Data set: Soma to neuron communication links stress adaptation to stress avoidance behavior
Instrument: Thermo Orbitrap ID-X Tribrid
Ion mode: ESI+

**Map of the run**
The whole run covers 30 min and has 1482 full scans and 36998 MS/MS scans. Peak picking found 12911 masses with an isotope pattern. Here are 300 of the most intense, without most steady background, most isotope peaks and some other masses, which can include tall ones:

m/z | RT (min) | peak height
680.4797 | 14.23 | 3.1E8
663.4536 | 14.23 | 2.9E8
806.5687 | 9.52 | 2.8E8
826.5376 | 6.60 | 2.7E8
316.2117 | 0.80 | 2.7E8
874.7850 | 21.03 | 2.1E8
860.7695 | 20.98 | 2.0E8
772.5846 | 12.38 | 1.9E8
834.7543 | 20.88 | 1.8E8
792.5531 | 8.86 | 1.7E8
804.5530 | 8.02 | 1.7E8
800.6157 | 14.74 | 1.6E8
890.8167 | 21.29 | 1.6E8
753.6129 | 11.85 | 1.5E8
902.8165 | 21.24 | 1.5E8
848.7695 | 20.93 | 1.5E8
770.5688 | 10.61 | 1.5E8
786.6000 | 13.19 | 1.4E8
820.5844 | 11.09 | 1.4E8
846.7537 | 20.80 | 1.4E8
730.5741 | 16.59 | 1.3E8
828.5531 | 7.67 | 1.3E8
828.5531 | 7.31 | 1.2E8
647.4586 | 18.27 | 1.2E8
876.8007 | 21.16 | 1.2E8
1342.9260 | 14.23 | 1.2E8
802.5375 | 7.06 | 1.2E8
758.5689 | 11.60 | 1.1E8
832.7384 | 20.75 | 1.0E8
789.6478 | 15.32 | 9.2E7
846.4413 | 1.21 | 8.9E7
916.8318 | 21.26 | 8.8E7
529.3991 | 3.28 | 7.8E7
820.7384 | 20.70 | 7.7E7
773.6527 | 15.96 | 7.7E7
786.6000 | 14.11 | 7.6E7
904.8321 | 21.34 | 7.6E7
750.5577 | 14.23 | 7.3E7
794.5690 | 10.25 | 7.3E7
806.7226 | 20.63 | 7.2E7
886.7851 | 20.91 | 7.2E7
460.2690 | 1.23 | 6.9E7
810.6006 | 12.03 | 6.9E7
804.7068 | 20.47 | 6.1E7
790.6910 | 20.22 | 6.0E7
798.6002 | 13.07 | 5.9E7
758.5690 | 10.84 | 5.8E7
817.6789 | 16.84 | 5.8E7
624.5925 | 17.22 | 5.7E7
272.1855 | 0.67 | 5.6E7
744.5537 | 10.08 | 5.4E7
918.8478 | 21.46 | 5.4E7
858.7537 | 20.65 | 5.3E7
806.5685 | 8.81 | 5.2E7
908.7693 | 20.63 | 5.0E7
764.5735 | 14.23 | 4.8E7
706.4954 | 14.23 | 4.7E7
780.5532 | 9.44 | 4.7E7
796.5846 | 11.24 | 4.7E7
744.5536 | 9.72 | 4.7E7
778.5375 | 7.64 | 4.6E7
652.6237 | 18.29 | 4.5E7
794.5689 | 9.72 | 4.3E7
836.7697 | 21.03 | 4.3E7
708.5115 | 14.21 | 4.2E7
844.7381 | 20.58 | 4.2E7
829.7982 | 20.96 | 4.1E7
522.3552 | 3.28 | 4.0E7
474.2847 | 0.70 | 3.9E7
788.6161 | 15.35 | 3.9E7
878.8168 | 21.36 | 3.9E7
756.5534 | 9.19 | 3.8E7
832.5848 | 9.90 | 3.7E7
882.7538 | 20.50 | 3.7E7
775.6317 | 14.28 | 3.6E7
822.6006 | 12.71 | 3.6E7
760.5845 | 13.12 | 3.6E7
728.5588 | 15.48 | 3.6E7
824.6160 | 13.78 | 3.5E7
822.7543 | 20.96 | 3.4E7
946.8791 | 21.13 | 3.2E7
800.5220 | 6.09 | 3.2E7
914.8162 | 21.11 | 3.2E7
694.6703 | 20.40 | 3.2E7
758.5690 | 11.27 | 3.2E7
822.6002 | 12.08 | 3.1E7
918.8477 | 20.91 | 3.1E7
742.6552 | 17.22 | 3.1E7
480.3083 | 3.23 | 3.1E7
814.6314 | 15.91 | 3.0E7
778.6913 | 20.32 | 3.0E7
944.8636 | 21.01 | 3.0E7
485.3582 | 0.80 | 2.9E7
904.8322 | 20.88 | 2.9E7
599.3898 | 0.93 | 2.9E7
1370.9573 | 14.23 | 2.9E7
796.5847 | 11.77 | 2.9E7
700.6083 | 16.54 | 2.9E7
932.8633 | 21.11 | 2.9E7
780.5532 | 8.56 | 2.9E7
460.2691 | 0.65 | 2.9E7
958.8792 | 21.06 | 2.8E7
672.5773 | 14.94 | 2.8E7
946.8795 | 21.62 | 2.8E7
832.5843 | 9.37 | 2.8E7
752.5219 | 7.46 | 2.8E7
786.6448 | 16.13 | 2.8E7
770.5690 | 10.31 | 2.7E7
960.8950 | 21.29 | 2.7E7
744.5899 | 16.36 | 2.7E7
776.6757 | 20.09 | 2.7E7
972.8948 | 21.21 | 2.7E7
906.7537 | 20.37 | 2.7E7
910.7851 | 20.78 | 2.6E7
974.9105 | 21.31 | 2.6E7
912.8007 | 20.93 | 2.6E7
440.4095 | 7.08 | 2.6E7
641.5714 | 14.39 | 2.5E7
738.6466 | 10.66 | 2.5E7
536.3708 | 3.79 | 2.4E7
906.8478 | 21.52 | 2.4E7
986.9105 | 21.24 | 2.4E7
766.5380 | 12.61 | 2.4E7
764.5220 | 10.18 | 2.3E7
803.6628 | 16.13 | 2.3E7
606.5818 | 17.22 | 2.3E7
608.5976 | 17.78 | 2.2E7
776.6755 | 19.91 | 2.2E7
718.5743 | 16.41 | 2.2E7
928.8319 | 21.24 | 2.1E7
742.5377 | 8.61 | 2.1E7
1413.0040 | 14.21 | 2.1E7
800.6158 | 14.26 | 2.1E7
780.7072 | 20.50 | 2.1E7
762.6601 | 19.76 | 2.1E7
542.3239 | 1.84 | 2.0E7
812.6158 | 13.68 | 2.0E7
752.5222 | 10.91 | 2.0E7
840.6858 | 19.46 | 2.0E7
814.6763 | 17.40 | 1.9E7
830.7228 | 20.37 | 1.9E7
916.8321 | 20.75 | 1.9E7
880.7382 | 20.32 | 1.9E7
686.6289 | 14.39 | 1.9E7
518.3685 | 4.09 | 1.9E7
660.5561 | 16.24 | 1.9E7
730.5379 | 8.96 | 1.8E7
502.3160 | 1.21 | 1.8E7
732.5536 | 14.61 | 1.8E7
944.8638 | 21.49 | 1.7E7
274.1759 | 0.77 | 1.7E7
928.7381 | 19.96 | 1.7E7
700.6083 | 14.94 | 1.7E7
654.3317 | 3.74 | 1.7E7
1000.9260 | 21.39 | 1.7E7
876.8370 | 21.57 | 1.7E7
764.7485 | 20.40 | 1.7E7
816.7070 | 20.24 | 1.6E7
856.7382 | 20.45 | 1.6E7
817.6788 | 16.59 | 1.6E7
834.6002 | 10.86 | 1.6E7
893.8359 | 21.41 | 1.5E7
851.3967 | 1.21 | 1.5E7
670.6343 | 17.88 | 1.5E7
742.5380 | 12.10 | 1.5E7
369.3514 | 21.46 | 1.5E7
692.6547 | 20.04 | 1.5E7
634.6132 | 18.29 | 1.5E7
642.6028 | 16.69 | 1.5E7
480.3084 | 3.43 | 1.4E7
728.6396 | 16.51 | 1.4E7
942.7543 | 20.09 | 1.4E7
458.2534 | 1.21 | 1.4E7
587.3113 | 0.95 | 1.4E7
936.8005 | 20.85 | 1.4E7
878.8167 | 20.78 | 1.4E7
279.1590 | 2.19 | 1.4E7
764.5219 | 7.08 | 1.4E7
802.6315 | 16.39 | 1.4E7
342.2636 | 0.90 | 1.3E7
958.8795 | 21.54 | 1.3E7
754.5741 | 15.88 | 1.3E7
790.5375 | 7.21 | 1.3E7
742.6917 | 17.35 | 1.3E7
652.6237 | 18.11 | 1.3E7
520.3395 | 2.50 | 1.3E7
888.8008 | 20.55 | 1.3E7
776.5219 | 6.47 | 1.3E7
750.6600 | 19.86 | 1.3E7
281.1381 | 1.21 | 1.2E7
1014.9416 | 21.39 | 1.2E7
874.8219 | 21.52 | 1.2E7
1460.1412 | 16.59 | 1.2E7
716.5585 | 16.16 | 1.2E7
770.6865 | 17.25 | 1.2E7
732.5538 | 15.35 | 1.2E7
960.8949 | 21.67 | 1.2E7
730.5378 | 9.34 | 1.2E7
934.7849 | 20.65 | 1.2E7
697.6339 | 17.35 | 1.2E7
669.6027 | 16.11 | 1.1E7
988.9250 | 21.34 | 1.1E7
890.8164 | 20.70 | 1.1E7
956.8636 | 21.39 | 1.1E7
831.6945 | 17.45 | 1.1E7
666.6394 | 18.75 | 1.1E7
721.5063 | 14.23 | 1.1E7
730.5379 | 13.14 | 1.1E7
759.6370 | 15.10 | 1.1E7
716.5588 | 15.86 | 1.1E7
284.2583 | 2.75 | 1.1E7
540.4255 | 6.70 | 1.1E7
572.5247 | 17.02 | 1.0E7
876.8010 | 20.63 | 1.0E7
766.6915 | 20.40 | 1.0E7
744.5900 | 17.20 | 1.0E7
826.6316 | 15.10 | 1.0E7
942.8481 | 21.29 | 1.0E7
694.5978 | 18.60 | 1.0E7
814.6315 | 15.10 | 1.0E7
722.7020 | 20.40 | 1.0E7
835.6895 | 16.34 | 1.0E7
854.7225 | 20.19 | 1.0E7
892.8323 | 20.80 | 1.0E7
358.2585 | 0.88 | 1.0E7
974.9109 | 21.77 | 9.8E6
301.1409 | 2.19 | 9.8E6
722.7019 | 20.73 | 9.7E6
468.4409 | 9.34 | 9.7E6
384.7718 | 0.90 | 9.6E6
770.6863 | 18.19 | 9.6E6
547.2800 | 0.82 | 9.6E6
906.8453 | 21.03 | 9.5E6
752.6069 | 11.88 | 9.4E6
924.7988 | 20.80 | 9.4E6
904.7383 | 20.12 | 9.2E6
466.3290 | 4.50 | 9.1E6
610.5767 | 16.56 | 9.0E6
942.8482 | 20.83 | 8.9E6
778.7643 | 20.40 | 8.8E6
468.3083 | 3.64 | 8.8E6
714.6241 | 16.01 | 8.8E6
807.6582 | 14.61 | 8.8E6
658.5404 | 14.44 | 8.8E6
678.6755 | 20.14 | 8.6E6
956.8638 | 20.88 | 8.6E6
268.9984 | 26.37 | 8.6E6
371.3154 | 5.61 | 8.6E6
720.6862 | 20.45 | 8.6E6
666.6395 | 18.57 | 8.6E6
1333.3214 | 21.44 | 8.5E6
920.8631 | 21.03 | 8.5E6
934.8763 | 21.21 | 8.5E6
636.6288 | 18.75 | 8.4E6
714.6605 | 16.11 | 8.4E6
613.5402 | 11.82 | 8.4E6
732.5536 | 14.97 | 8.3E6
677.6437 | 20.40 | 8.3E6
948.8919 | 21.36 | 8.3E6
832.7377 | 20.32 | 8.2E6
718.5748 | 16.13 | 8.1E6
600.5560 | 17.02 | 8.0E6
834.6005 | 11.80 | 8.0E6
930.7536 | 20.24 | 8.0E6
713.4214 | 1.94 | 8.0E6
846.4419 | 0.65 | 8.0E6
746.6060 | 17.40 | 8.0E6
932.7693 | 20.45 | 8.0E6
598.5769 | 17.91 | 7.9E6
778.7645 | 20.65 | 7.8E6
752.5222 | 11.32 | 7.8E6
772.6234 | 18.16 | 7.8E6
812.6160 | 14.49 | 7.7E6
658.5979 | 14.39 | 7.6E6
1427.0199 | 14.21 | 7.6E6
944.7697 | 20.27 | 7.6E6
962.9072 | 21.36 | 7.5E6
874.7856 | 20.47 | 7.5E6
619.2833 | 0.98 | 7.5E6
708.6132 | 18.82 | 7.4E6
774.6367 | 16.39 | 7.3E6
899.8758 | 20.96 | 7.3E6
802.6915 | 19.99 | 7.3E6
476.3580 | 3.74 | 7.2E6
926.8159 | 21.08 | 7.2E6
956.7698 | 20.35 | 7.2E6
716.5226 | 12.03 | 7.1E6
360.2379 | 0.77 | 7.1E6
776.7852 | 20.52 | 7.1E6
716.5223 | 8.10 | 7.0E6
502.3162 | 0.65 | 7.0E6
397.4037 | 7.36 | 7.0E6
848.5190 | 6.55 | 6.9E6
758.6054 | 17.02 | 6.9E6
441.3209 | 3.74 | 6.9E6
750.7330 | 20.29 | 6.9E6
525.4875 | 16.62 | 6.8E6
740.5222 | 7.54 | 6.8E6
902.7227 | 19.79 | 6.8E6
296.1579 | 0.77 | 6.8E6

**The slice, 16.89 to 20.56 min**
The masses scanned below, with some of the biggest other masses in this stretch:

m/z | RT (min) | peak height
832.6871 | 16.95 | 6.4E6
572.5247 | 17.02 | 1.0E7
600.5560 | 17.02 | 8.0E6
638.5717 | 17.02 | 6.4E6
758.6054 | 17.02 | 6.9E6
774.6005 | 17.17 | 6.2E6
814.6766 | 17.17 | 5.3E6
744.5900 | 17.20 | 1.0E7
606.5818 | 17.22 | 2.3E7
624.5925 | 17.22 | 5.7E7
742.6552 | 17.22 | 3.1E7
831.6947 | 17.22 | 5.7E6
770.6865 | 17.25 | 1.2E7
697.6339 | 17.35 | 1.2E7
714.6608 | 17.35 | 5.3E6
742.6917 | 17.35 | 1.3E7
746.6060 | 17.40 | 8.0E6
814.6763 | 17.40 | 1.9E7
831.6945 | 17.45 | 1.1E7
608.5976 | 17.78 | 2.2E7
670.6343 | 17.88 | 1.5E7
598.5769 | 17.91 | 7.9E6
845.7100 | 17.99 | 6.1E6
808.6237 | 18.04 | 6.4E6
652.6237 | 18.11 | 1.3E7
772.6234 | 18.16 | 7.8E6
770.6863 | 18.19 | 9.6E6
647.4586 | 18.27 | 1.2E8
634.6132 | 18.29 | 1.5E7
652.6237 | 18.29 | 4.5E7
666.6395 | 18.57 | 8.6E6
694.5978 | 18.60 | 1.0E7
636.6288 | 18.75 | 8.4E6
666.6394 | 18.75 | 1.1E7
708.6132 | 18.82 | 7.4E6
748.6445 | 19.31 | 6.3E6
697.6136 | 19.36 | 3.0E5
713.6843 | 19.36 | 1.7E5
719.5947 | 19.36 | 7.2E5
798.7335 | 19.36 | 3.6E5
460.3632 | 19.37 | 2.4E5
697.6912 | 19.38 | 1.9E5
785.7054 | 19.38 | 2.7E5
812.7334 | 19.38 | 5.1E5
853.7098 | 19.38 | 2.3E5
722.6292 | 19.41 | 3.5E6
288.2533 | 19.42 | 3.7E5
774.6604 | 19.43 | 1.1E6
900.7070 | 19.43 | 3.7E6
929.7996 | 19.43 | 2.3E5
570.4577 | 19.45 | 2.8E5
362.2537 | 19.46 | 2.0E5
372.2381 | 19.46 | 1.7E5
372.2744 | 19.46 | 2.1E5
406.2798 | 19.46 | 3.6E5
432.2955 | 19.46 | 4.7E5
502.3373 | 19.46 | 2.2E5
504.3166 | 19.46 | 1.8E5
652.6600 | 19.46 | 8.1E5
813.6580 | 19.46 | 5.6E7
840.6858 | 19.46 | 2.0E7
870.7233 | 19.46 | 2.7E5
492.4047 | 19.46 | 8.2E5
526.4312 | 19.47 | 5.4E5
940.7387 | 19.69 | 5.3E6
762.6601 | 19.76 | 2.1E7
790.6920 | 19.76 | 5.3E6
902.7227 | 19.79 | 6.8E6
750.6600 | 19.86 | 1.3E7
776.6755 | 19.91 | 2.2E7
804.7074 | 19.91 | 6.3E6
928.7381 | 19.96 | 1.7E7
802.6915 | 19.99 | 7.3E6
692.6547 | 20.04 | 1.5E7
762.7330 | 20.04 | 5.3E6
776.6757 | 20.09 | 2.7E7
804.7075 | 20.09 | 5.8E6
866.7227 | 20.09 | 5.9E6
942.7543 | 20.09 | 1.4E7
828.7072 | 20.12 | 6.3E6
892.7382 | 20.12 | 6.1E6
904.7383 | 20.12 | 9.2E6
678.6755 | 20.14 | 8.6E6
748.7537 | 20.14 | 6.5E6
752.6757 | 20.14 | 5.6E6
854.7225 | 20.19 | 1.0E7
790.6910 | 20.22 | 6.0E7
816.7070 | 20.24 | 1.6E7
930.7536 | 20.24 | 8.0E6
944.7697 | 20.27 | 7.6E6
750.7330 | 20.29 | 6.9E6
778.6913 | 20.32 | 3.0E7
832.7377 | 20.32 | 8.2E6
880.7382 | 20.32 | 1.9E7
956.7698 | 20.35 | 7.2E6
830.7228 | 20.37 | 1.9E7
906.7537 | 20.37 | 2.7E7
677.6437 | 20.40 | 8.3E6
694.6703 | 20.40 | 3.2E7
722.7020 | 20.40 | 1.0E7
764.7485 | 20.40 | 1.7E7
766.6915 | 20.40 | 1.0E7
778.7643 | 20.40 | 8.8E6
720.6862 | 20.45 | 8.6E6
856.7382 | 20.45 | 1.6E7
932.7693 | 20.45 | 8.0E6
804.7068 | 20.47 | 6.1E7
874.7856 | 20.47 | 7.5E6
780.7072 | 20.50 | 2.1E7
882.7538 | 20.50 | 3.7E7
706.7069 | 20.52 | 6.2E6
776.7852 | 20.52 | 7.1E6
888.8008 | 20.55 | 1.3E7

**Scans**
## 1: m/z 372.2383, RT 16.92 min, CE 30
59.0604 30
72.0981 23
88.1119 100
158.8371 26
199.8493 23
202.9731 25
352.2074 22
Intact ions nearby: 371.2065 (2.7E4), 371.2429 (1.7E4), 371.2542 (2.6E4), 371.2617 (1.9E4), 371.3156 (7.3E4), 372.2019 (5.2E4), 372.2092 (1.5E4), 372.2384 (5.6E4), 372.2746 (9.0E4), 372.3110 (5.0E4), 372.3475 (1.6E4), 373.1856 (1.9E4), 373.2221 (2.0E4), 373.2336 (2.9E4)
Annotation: Fragments with one fitting formula: 88.1119 C5H14N+, 59.0604 C2H7N2+. The spectrum may be mixed.

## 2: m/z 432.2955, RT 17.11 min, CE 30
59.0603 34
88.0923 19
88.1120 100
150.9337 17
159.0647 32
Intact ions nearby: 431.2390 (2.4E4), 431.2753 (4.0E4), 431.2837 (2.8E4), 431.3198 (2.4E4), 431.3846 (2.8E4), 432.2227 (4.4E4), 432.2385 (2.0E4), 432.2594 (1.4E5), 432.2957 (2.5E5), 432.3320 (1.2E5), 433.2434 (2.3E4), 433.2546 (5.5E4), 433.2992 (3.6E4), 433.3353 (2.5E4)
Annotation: Ion formula probably C22H42NO7+. A better scan would help confirm this. The spectrum may be mixed.
Assigned peaks: m/z 159.0647 C7H11O4+; m/z 88.1120 C5H14N+

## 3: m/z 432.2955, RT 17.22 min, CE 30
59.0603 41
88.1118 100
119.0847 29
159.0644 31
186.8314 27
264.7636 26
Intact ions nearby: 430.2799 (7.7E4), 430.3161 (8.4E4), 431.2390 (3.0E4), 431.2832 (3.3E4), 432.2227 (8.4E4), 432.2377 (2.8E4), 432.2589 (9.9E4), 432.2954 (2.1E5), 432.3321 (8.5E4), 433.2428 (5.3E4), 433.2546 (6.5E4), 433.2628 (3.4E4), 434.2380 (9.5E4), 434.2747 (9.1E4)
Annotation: Ion formula probably C22H42NO7+. A better scan would help confirm this. The spectrum may be mixed.
Assigned peaks: m/z 159.0644 C7H11O4+; m/z 119.0847 C9H11+; m/z 88.1118 C5H14N+

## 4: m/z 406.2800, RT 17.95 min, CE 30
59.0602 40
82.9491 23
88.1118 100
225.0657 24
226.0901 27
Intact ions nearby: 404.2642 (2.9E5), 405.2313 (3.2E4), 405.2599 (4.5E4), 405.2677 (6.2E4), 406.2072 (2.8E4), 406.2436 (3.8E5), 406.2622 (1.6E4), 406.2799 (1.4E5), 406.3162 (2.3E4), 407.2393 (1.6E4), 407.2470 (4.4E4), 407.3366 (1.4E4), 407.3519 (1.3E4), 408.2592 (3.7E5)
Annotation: Ion formula probably C20H40NO7+. This ion alone may not settle the call. The spectrum may be mixed.

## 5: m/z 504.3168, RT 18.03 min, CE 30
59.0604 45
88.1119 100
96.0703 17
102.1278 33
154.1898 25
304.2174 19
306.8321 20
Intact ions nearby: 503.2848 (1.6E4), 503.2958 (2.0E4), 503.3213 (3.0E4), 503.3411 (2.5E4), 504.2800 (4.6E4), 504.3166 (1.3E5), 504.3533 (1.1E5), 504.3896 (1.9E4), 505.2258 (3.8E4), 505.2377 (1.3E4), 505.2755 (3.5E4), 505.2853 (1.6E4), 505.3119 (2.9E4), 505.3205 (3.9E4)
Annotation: Fragments with one fitting formula: 102.1278 C6H16N+, 88.1119 C5H14N+, 59.0604 C2H7N2+. The spectrum may be mixed.

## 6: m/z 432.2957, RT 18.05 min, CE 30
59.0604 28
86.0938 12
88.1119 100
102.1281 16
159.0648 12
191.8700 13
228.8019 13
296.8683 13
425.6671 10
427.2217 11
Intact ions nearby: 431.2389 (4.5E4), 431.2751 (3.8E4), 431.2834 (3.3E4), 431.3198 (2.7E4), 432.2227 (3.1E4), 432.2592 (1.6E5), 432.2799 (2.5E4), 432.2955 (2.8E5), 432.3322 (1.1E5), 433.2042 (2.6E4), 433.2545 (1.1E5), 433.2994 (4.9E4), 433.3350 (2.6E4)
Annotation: Ion formula probably C22H42NO7+. A better scan would help confirm this. The spectrum may be mixed.
Assigned peaks: m/z 159.0648 C7H11O4+; m/z 102.1281 C6H16N+; m/z 88.1119 C5H14N+

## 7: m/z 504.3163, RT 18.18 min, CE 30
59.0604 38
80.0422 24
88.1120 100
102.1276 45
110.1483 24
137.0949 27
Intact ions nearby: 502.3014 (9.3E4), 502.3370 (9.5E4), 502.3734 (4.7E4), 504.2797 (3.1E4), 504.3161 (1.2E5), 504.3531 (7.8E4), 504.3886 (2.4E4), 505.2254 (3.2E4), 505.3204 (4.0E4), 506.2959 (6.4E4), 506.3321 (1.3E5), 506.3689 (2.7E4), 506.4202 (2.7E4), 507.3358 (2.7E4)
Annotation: Fragments with one fitting formula: 102.1276 C6H16N+, 88.1120 C5H14N+, 59.0604 C2H7N2+. The spectrum may be mixed.

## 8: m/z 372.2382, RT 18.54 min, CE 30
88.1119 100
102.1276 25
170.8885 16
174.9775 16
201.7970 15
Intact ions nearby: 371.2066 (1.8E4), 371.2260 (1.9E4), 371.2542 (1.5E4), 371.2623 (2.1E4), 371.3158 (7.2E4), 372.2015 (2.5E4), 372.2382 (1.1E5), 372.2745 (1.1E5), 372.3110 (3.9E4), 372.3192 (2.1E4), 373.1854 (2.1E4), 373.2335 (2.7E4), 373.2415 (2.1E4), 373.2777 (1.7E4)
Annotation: Fragments with one fitting formula: 102.1276 C6H16N+, 88.1119 C5H14N+. The spectrum may be mixed.

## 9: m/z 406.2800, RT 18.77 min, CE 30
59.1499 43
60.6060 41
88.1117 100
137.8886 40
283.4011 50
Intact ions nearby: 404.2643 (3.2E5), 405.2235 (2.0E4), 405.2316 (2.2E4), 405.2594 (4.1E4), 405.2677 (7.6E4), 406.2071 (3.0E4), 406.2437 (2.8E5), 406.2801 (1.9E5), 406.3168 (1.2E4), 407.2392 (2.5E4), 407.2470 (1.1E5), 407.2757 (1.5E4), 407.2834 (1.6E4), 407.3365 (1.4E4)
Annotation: Ion formula probably C20H40NO7+. A better scan would help confirm this. Some main peaks are unassigned, so the spectrum may be mixed. The spectrum may be mixed.

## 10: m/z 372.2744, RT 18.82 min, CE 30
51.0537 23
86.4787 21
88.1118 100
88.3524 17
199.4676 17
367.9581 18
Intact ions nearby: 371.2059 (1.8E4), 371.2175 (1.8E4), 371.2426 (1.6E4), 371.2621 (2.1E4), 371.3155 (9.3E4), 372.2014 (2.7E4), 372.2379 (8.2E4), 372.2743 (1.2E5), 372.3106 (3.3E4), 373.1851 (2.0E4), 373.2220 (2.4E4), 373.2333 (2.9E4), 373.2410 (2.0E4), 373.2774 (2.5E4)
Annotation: Ion formula probably C20H38NO5+. The spectrum may be mixed.

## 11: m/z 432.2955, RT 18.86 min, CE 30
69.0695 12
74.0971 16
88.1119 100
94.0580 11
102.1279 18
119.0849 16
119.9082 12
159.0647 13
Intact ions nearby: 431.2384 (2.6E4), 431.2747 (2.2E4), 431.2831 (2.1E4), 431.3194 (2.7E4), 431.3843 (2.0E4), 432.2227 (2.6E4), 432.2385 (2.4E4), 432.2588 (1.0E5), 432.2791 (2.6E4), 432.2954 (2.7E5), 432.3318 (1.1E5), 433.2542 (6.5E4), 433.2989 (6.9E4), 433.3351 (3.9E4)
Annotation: Ion formula probably C22H42NO7+. The spectrum may be mixed.
Assigned peaks: m/z 159.0647 C7H11O4+; m/z 119.0849 C9H11+; m/z 102.1279 C6H16N+; m/z 88.1119 C5H14N+; m/z 74.0971 C4H12N+; m/z 69.0695 C5H9+
Structure candidates for C22H38O7 [M+NH4]+, most likely first: Ascorbyl palmitate, CCCCCCCCCCCCCCCC(=O)OCC(O)C1OC(=O)C(O)=C1O, p=0.14; none of these, p=0.86

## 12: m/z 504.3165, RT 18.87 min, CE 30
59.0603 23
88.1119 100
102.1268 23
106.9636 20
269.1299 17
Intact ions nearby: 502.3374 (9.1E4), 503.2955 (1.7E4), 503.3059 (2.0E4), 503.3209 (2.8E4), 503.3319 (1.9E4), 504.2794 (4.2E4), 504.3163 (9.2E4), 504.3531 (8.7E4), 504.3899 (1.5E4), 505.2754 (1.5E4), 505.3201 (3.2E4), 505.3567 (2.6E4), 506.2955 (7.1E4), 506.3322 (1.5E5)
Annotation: Fragments with one fitting formula: 88.1119 C5H14N+, 59.0603 C2H7N2+. The spectrum may be mixed.

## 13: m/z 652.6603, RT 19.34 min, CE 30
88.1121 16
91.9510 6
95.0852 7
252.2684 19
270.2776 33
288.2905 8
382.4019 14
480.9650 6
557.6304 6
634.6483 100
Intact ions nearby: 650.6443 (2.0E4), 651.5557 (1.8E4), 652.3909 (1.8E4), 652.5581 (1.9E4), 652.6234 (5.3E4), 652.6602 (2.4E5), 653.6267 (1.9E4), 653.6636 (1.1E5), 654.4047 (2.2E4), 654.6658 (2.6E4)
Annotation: Ion C42H86NO3+, likely [M+H]+ of C42H85NO3; structure open. Likely class: Sphingolipids.
Assigned peaks: m/z 634.6483 C42H84NO2+ (loss of H2O); m/z 252.2684 C17H34N+; m/z 95.0852 C7H11+; m/z 88.1121 C5H14N+

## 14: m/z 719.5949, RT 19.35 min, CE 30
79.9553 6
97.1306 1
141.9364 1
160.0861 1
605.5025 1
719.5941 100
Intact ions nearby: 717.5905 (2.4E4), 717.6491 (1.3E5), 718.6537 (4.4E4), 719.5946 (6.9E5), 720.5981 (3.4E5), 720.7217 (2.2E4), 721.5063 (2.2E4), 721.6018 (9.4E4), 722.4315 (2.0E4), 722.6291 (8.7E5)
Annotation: Ion formula probably C46H80NaO4+. This ion alone may not settle the call.

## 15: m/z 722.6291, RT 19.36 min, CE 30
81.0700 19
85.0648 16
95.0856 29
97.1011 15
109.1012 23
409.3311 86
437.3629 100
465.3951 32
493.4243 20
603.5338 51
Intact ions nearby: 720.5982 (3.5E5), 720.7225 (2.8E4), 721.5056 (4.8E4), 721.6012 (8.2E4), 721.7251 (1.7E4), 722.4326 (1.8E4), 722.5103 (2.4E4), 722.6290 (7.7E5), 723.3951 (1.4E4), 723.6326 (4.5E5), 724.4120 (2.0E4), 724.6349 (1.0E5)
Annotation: Ion formula probably C44H84NO6+.
Assigned peaks: m/z 603.5338 C39H71O4+; m/z 493.4243 C31H57O4+; m/z 437.3629 C27H49O4+; m/z 409.3311 C25H45O4+; m/z 109.1012 C8H13+; m/z 97.1011 C7H13+; m/z 95.0856 C7H11+; m/z 85.0648 C5H9O+; m/z 81.0700 C6H9+

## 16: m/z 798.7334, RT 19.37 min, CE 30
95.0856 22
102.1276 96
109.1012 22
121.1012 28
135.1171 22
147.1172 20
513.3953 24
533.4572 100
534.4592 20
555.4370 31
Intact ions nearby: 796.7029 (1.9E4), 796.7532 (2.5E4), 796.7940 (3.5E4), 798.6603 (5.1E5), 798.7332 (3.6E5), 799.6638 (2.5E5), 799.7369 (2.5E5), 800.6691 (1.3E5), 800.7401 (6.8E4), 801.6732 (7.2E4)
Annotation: Fragments with one fitting formula: 135.1171 C10H15+, 121.1012 C9H13+, 109.1012 C8H13+, 102.1276 C6H16N+, 95.0856 C7H11+. The spectrum may be mixed.

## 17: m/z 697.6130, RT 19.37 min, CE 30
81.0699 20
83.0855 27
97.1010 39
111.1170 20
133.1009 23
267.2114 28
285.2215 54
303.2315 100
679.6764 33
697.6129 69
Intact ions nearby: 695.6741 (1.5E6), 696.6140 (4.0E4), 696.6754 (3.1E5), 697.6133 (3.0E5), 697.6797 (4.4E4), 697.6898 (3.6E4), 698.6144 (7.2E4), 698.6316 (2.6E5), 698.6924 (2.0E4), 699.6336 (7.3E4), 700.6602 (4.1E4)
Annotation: Ion formula probably C46H81O4+. This ion alone may not settle the call.
Assigned peaks: m/z 697.6129 C46H81O4+ precursor; m/z 303.2315 C20H31O2+; m/z 285.2215 C20H29O+; m/z 133.1009 C10H13+; m/z 111.1170 C8H15+; m/z 97.1010 C7H13+; m/z 83.0855 C6H11+; m/z 81.0699 C6H9+

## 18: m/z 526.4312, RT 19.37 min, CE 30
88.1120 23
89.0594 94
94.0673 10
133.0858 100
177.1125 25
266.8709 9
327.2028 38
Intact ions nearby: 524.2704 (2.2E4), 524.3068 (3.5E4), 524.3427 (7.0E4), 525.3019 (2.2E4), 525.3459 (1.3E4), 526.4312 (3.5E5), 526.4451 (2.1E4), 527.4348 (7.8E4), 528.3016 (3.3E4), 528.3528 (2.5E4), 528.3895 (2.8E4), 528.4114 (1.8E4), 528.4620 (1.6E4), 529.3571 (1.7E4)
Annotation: Composition C27H60NO8+; not identified further.

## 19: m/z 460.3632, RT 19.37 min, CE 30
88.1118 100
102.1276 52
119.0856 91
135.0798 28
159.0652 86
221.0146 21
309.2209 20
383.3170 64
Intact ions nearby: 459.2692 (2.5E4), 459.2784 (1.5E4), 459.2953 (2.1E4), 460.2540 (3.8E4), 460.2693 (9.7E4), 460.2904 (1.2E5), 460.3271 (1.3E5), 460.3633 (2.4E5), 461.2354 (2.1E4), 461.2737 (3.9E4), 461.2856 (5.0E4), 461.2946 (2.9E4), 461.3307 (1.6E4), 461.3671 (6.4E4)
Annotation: Composition C25H50NO6+; not identified further.
Assigned peaks: m/z 159.0652 C7H11O4+; m/z 135.0798 C9H11O+; m/z 119.0856 C9H11+

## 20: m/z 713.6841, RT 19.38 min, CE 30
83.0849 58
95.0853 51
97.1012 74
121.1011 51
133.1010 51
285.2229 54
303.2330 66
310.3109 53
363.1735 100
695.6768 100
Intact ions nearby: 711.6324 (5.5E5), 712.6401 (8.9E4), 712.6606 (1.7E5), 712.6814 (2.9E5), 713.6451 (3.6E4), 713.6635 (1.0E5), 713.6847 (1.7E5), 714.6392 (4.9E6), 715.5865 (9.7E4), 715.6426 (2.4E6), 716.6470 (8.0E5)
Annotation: Composition C44H90NO5+; not identified further. What was isolated is the M+1 isotope of that ion.

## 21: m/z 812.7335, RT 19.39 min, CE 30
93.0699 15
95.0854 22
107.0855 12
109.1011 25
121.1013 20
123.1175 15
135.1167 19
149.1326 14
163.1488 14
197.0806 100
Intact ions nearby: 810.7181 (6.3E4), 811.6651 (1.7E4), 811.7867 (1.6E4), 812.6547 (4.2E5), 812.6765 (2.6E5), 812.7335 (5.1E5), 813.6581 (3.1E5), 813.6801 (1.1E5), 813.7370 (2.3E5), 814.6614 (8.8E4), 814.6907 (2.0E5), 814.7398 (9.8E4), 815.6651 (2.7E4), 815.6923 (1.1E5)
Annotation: Fragments with one fitting formula: 149.1326 C11H17+, 135.1167 C10H15+, 121.1013 C9H13+, 109.1011 C8H13+, 107.0855 C8H11+, 95.0854 C7H11+, 93.0699 C7H9+. The spectrum may be mixed.

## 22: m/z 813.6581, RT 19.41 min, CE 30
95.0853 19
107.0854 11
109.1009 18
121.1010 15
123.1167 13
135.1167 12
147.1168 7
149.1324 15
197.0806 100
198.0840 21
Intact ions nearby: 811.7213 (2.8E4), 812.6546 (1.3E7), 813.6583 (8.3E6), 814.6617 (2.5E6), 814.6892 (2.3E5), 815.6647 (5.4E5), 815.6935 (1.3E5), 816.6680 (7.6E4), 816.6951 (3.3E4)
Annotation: Fragments with one fitting formula: 149.1324 C11H17+, 147.1168 C11H15+, 135.1167 C10H15+, 123.1167 C9H15+, 121.1010 C9H13+, 109.1009 C8H13+, 107.0854 C8H11+, 95.0853 C7H11+.

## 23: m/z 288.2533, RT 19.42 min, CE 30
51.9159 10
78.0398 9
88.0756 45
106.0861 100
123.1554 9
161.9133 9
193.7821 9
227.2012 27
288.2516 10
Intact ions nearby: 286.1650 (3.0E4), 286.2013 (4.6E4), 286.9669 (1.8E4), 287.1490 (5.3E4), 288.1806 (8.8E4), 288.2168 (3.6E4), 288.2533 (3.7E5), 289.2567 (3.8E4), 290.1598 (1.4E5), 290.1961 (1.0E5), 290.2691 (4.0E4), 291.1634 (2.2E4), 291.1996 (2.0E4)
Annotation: [M+H]+ of C16H33NO3: Lauryl diethanolamide, CCCCCCCCCCCC(=O)N(CCO)CCO, or an isomer much like it.
Assigned peaks: m/z 288.2516 C16H34NO3+ precursor; m/z 106.0861 C4H12NO2+; m/z 88.0756 C4H10NO+
Structure candidates for C16H33NO3 [M+H]+, most likely first: Lauryl diethanolamide, CCCCCCCCCCCC(=O)N(CCO)CCO, p=0.16; none of these, p=0.84

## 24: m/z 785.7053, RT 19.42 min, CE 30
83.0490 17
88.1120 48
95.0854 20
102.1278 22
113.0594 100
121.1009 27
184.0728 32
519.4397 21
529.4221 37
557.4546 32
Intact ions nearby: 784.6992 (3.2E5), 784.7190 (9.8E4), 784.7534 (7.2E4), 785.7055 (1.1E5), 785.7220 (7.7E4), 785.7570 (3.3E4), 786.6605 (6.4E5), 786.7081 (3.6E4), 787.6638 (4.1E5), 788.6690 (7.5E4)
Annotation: Fragments with one fitting formula: 121.1009 C9H13+, 113.0594 C6H9O2+, 102.1278 C6H16N+, 95.0854 C7H11+, 88.1120 C5H14N+, 83.0490 C5H7O+.

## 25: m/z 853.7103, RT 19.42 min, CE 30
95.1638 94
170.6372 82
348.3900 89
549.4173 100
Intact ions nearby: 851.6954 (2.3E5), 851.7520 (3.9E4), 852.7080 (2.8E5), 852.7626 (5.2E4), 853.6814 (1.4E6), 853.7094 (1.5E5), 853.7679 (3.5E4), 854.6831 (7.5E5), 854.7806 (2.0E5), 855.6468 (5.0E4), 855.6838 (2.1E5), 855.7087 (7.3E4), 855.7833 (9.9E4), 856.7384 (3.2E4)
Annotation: Ion formula probably C54H94NO6+. What was isolated is the M+1 isotope of that ion. The spectrum may be mixed.

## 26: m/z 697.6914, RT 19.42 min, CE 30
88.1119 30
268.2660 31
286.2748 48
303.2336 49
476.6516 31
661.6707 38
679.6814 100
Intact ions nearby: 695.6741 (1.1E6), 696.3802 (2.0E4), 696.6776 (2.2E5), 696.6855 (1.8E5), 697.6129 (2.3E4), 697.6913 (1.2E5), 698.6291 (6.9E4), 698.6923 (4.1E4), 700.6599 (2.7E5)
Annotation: A weak lead: Cer 44:0;O3, C44H89NO4, [M+H]+. What was isolated is the M+1 isotope of that ion.

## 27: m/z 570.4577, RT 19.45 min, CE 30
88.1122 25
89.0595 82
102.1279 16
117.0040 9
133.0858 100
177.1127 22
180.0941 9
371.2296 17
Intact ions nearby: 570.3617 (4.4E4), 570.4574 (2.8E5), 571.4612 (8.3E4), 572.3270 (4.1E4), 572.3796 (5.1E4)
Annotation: Composition C29H64NO9+; not identified further.
Assigned peaks: m/z 177.1127 C8H17O4+; m/z 133.0858 C6H13O3+; m/z 89.0595 C4H9O2+

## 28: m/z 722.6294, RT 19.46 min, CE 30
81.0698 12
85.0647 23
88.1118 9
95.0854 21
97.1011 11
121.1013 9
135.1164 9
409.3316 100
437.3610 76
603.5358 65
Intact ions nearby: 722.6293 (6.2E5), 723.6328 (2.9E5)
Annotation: Composition C44H84NO6+; not identified further.
Assigned peaks: m/z 603.5358 C42H69NO+•; m/z 437.3610 C27H49O4+; m/z 409.3316 C25H45O4+; m/z 135.1164 C10H15+; m/z 121.1013 C9H13+; m/z 97.1011 C7H13+; m/z 95.0854 C7H11+; m/z 85.0647 C5H9O+; m/z 81.0698 C6H9+

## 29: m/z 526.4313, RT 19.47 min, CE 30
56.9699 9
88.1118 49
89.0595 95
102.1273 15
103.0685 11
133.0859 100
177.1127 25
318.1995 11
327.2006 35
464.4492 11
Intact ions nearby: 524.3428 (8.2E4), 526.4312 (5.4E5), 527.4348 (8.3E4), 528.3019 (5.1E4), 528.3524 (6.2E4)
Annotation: Composition C27H60NO8+; not identified further.
Assigned peaks: m/z 327.2006 C14H31O8+

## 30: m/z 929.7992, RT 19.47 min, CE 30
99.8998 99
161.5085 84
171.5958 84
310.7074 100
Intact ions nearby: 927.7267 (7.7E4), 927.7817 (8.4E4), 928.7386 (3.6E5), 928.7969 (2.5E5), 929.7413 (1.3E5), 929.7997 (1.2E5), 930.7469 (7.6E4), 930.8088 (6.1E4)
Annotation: Ion formula probably C58H106NO7+. What was isolated is the M+1 isotope of that ion. The spectrum may be mixed.

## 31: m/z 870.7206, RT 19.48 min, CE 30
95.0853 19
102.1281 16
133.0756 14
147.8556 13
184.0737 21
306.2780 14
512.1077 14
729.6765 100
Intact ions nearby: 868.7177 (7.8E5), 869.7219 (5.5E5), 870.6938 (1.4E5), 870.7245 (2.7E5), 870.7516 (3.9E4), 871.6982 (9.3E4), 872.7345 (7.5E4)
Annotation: Fragments with one fitting formula: 133.0756 C8H9N2+, 95.0853 C7H11+.

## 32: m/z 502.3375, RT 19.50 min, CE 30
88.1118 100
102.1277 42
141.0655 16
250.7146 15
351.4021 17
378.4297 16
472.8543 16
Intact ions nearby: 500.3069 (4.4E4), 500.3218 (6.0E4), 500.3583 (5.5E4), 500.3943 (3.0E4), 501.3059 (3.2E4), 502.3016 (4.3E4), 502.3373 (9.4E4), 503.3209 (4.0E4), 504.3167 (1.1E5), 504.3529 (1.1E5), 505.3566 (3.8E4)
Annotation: Fragments with one fitting formula: 141.0655 C6H9N2O2+, 102.1277 C6H16N+, 88.1118 C5H14N+.

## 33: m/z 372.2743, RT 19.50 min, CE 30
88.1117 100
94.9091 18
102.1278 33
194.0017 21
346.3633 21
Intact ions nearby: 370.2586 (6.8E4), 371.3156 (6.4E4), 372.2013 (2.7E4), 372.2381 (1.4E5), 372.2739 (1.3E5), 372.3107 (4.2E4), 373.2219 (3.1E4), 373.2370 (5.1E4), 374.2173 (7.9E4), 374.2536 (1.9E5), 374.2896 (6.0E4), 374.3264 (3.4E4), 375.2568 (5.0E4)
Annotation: Ion formula probably C20H38NO5+. The spectrum may be mixed.
Assigned peaks: m/z 102.1278 C6H16N+; m/z 88.1117 C5H14N+
Structure candidates for C20H34O5 [M+NH4]+, most likely first: PGD1, CCCCCC(O)C=CC1C(=O)CC(O)C1CCCCCCC(=O)O, p=0.26; alprostadil, CCCCCC(O)C=CC1C(O)CC(=O)C1CCCCCCC(=O)O, p=0.03; none of these, p=0.71

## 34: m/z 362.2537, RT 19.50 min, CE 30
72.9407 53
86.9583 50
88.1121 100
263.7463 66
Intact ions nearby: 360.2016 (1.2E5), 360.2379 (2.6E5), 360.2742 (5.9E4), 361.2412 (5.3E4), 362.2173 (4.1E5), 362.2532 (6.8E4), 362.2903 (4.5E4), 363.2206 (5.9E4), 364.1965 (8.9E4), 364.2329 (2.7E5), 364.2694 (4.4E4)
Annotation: Ion formula probably C18H36NO6+. This ion alone may not settle the call. Some main peaks are unassigned, so the spectrum may be mixed. The spectrum may be mixed.

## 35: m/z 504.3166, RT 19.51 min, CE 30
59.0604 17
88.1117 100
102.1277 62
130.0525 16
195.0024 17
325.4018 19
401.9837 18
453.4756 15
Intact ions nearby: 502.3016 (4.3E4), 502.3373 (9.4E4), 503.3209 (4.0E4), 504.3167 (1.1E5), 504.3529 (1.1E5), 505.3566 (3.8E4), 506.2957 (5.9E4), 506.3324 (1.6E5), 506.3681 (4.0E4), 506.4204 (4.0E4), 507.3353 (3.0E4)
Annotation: Fragments with one fitting formula: 102.1277 C6H16N+, 88.1117 C5H14N+, 59.0604 C2H7N2+. The spectrum may be mixed.

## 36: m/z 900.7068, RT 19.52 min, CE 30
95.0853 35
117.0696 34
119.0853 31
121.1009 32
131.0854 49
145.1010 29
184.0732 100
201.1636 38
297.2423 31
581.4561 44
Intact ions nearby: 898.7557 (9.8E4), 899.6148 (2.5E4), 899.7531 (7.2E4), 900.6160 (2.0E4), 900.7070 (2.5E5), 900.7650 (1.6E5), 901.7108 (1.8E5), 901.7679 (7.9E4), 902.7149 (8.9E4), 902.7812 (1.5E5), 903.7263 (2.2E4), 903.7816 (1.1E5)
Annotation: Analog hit: TG 56:10 | [M+NH4]+ | delta -16.0313 | -CH4. Formula C58H90O6, [M+NH4]+. The link is tentative.
Assigned peaks: m/z 581.4561 C38H61O4+; m/z 297.2423 C18H33O3+; m/z 201.1636 C15H21+; m/z 145.1010 C11H13+; m/z 131.0854 C10H11+; m/z 121.1009 C9H13+; m/z 119.0853 C9H11+; m/z 117.0696 C9H9+; m/z 95.0853 C7H11+

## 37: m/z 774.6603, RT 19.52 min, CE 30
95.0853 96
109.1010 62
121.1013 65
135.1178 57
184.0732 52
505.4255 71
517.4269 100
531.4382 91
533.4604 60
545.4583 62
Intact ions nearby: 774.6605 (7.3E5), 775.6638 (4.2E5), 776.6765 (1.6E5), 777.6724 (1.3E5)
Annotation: Level 3: TG 45:4 | C48H84O6 | [M+NH4]+.
Assigned peaks: m/z 531.4382 C34H59O4+; m/z 505.4255 C32H57O4+; m/z 121.1013 C9H13+; m/z 109.1010 C8H13+; m/z 95.0853 C7H11+

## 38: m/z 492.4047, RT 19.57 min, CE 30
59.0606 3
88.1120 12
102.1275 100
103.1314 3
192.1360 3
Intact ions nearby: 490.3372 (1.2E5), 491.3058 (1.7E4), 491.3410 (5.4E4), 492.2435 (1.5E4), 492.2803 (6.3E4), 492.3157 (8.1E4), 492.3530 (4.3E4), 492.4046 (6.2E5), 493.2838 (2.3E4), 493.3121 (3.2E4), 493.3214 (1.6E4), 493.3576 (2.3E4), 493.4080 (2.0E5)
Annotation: Ion formula probably C30H54NO4+.
Assigned peaks: m/z 102.1275 C6H16N+; m/z 88.1120 C5H14N+

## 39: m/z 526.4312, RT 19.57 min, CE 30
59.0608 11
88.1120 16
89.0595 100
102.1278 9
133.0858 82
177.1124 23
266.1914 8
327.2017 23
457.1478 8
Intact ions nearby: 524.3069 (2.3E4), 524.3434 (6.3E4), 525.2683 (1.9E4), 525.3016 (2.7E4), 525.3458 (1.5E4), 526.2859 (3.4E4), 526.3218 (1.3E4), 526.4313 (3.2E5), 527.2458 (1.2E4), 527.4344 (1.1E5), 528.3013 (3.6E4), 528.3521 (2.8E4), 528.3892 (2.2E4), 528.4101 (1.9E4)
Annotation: Ion C27H60NO8+, likely [M+NH4]+ of C27H56O8; structure open.
Assigned peaks: m/z 327.2017 C14H31O8+
Structure candidates for C27H56O8 [M+NH4]+, most likely first: CCCCCCCCCCCCCOCCOCCOCCOCCOCCOCCOCCO, p=0.19; CCCCCCCCCCCC(C)OCCOCCOCCOCCOCCOCCOCCO (in silico), p=0.10; none of these, p=0.71

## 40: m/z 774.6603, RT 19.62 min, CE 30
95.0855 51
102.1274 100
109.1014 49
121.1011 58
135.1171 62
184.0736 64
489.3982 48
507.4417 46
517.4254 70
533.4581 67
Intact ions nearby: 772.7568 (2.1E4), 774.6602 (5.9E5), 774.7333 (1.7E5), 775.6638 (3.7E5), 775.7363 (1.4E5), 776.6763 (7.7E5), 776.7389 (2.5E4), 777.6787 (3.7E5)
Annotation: Fragments with one fitting formula: 121.1011 C9H13+, 109.1014 C8H13+, 102.1274 C6H16N+, 95.0855 C7H11+.

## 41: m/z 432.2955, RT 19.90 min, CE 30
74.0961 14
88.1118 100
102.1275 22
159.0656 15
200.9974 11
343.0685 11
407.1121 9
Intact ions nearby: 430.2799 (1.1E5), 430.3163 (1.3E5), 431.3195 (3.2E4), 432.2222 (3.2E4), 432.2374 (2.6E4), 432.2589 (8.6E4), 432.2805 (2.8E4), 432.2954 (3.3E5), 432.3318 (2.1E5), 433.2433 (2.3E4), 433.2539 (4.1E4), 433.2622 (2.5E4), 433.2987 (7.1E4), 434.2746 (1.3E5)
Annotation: Ion formula probably C22H42NO7+. The spectrum may be mixed.
Assigned peaks: m/z 159.0656 C7H11O4+; m/z 102.1275 C6H16N+; m/z 88.1118 C5H14N+; m/z 74.0961 C4H12N+
Structure candidates for C22H38O7 [M+NH4]+, most likely first: Ascorbyl palmitate, CCCCCCCCCCCCCCCC(=O)OCC(O)C1OC(=O)C(O)=C1O, p=0.14; none of these, p=0.86

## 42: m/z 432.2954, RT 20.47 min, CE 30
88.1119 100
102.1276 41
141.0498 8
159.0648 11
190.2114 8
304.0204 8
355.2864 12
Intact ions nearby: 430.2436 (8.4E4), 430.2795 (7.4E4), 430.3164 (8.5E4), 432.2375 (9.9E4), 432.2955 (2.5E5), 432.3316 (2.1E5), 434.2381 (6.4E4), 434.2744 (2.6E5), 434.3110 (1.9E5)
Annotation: Ion formula probably C22H42NO7+. The spectrum may be mixed.
Assigned peaks: m/z 159.0648 C7H11O4+; m/z 102.1276 C6H16N+; m/z 88.1119 C5H14N+
Structure candidates for C22H38O7 [M+NH4]+, most likely first: Ascorbyl palmitate, CCCCCCCCCCCCCCCC(=O)OCC(O)C1OC(=O)C(O)=C1O, p=0.14; none of these, p=0.86

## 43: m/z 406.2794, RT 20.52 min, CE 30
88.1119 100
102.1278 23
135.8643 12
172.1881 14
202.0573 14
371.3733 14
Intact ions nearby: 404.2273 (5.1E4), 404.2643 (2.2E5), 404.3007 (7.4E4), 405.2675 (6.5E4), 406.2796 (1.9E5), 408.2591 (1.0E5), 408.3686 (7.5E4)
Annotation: Ion formula probably C20H40NO7+. This ion alone may not settle the call.
Assigned peaks: m/z 102.1278 C6H16N+; m/z 88.1119 C5H14N+

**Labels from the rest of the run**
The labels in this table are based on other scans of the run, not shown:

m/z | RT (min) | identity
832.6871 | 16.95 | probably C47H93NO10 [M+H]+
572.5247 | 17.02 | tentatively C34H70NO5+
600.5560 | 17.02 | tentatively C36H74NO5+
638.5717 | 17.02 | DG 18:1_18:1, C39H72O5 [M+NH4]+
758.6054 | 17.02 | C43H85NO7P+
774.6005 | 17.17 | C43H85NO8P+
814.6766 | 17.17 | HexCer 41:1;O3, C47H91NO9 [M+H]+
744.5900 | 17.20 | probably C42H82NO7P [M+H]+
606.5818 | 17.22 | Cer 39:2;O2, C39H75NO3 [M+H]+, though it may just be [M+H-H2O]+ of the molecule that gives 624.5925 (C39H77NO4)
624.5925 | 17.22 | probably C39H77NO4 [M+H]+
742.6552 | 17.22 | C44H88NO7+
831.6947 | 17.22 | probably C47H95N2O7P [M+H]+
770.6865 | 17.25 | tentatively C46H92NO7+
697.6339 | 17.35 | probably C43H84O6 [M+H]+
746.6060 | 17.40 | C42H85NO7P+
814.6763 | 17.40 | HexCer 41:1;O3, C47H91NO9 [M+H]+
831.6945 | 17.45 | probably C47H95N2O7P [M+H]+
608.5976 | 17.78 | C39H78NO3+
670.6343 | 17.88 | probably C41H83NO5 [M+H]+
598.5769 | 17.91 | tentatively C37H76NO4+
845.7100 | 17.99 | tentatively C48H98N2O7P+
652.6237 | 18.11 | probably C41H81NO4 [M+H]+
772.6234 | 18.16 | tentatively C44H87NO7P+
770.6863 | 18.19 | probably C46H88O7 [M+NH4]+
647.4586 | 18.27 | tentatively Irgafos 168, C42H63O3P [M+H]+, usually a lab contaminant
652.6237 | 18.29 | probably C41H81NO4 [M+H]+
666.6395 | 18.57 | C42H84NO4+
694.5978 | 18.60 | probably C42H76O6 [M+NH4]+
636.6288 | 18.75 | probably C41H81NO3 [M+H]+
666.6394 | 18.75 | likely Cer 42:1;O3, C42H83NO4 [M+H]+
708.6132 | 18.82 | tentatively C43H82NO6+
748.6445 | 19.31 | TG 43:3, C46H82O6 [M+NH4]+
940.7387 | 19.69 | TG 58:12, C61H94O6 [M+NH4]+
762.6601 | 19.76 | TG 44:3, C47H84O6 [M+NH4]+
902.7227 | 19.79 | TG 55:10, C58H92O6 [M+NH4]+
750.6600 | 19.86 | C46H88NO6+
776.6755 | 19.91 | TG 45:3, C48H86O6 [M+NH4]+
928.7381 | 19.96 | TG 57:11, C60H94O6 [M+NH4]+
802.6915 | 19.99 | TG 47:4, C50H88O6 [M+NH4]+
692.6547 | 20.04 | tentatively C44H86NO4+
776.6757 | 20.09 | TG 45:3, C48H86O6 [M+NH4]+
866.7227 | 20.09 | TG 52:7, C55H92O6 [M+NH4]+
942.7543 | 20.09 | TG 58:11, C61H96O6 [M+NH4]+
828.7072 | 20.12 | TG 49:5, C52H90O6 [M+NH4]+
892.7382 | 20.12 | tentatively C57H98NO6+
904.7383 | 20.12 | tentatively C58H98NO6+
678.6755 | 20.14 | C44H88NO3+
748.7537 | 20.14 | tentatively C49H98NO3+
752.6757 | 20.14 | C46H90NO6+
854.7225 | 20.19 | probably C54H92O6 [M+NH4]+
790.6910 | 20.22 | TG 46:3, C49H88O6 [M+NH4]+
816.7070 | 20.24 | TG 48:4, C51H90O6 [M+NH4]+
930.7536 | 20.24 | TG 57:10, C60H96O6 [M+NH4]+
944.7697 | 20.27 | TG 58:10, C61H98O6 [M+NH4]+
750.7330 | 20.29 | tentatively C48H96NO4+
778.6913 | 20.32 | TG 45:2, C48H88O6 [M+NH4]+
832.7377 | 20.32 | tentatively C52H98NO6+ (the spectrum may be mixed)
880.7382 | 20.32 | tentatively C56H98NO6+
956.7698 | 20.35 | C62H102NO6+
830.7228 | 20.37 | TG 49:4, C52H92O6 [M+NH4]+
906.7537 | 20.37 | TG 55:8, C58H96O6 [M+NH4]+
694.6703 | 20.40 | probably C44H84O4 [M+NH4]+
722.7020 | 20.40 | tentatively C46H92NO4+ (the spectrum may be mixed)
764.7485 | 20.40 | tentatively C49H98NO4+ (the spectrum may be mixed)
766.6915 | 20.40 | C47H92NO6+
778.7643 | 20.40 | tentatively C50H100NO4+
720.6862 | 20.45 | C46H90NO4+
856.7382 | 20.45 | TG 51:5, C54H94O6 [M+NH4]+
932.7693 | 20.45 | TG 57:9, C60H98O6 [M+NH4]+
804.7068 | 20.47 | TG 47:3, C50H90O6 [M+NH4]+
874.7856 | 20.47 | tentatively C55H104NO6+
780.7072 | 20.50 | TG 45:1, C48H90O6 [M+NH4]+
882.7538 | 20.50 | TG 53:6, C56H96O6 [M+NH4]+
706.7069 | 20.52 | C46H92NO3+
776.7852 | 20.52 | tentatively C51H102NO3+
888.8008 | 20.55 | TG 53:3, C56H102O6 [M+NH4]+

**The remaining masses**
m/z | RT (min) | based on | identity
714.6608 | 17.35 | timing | probably [M+NH4]+ of the molecule that gives 697.6339 (C43H84O6)
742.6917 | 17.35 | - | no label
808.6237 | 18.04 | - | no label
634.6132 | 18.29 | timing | probably [M+H-H2O]+ of the molecule that gives 652.6237 (C41H81NO4)
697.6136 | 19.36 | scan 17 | tentatively C46H81O4+
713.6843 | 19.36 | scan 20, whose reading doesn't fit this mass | no label
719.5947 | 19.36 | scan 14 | tentatively C46H80NaO4+
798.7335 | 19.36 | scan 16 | no label
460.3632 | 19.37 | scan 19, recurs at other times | C25H50NO6+ (perhaps background, or a peak's tail)
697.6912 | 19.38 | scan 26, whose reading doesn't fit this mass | no label
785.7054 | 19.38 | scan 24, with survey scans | probably an isotope peak of 784.7011
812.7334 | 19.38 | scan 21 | no label
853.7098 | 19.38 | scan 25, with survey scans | probably an isotope peak of 852.7070
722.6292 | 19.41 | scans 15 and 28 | tentatively C44H84NO6+
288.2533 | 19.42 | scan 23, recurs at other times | Lauryl diethanolamide or an isomer, C16H33NO3 [M+H]+, usually a lab contaminant (perhaps background, or a peak's tail)
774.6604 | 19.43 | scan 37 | TG 45:4, C48H84O6 [M+NH4]+
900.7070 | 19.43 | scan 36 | probably C58H90O6 [M+NH4]+
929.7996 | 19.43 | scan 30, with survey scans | probably an isotope peak of 928.7966
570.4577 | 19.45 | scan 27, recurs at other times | C29H64NO9+ (perhaps background, or a peak's tail)
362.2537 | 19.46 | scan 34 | tentatively C18H36NO6+ (the spectrum may be mixed)
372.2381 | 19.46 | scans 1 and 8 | no label
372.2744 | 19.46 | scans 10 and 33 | tentatively C20H38NO5+ (the spectrum may be mixed)
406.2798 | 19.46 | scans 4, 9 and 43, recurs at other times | tentatively C20H40NO7+ (the spectrum may be mixed) (perhaps background, or a peak's tail)
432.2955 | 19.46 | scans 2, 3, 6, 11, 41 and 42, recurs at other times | tentatively C22H42NO7+ (the spectrum may be mixed) (perhaps background, or a peak's tail)
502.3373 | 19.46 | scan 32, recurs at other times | no label (perhaps background, or a peak's tail)
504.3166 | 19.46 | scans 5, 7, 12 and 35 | no label
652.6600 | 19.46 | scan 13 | probably C42H85NO3 [M+H]+
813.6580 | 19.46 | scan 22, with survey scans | probably an isotope peak of 812.6548
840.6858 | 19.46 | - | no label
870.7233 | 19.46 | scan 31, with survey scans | probably an isotope peak of 868.7174
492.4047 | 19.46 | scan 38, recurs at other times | tentatively C30H54NO4+ (perhaps background, or a peak's tail)
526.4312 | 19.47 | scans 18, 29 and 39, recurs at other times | probably C27H56O8 [M+NH4]+ (perhaps background, or a peak's tail)
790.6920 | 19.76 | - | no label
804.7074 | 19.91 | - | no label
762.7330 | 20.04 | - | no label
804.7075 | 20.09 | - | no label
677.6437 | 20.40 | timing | probably [M+H]+ of the molecule that gives 694.6703 (C44H84O4)

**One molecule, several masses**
- At 17.35 min, 2 masses probably come from one molecule, C43H84O6: 697.6339 [M+H]+ and 714.6608 [M+NH4]+.
- At 18.29 min, 2 masses probably come from one molecule, C41H81NO4: 652.6237 [M+H]+ and 634.6132 [M+H-H2O]+.
- At 20.40 min, 2 masses probably come from one molecule, C44H84O4: 694.6703 [M+NH4]+ and 677.6437 [M+H]+.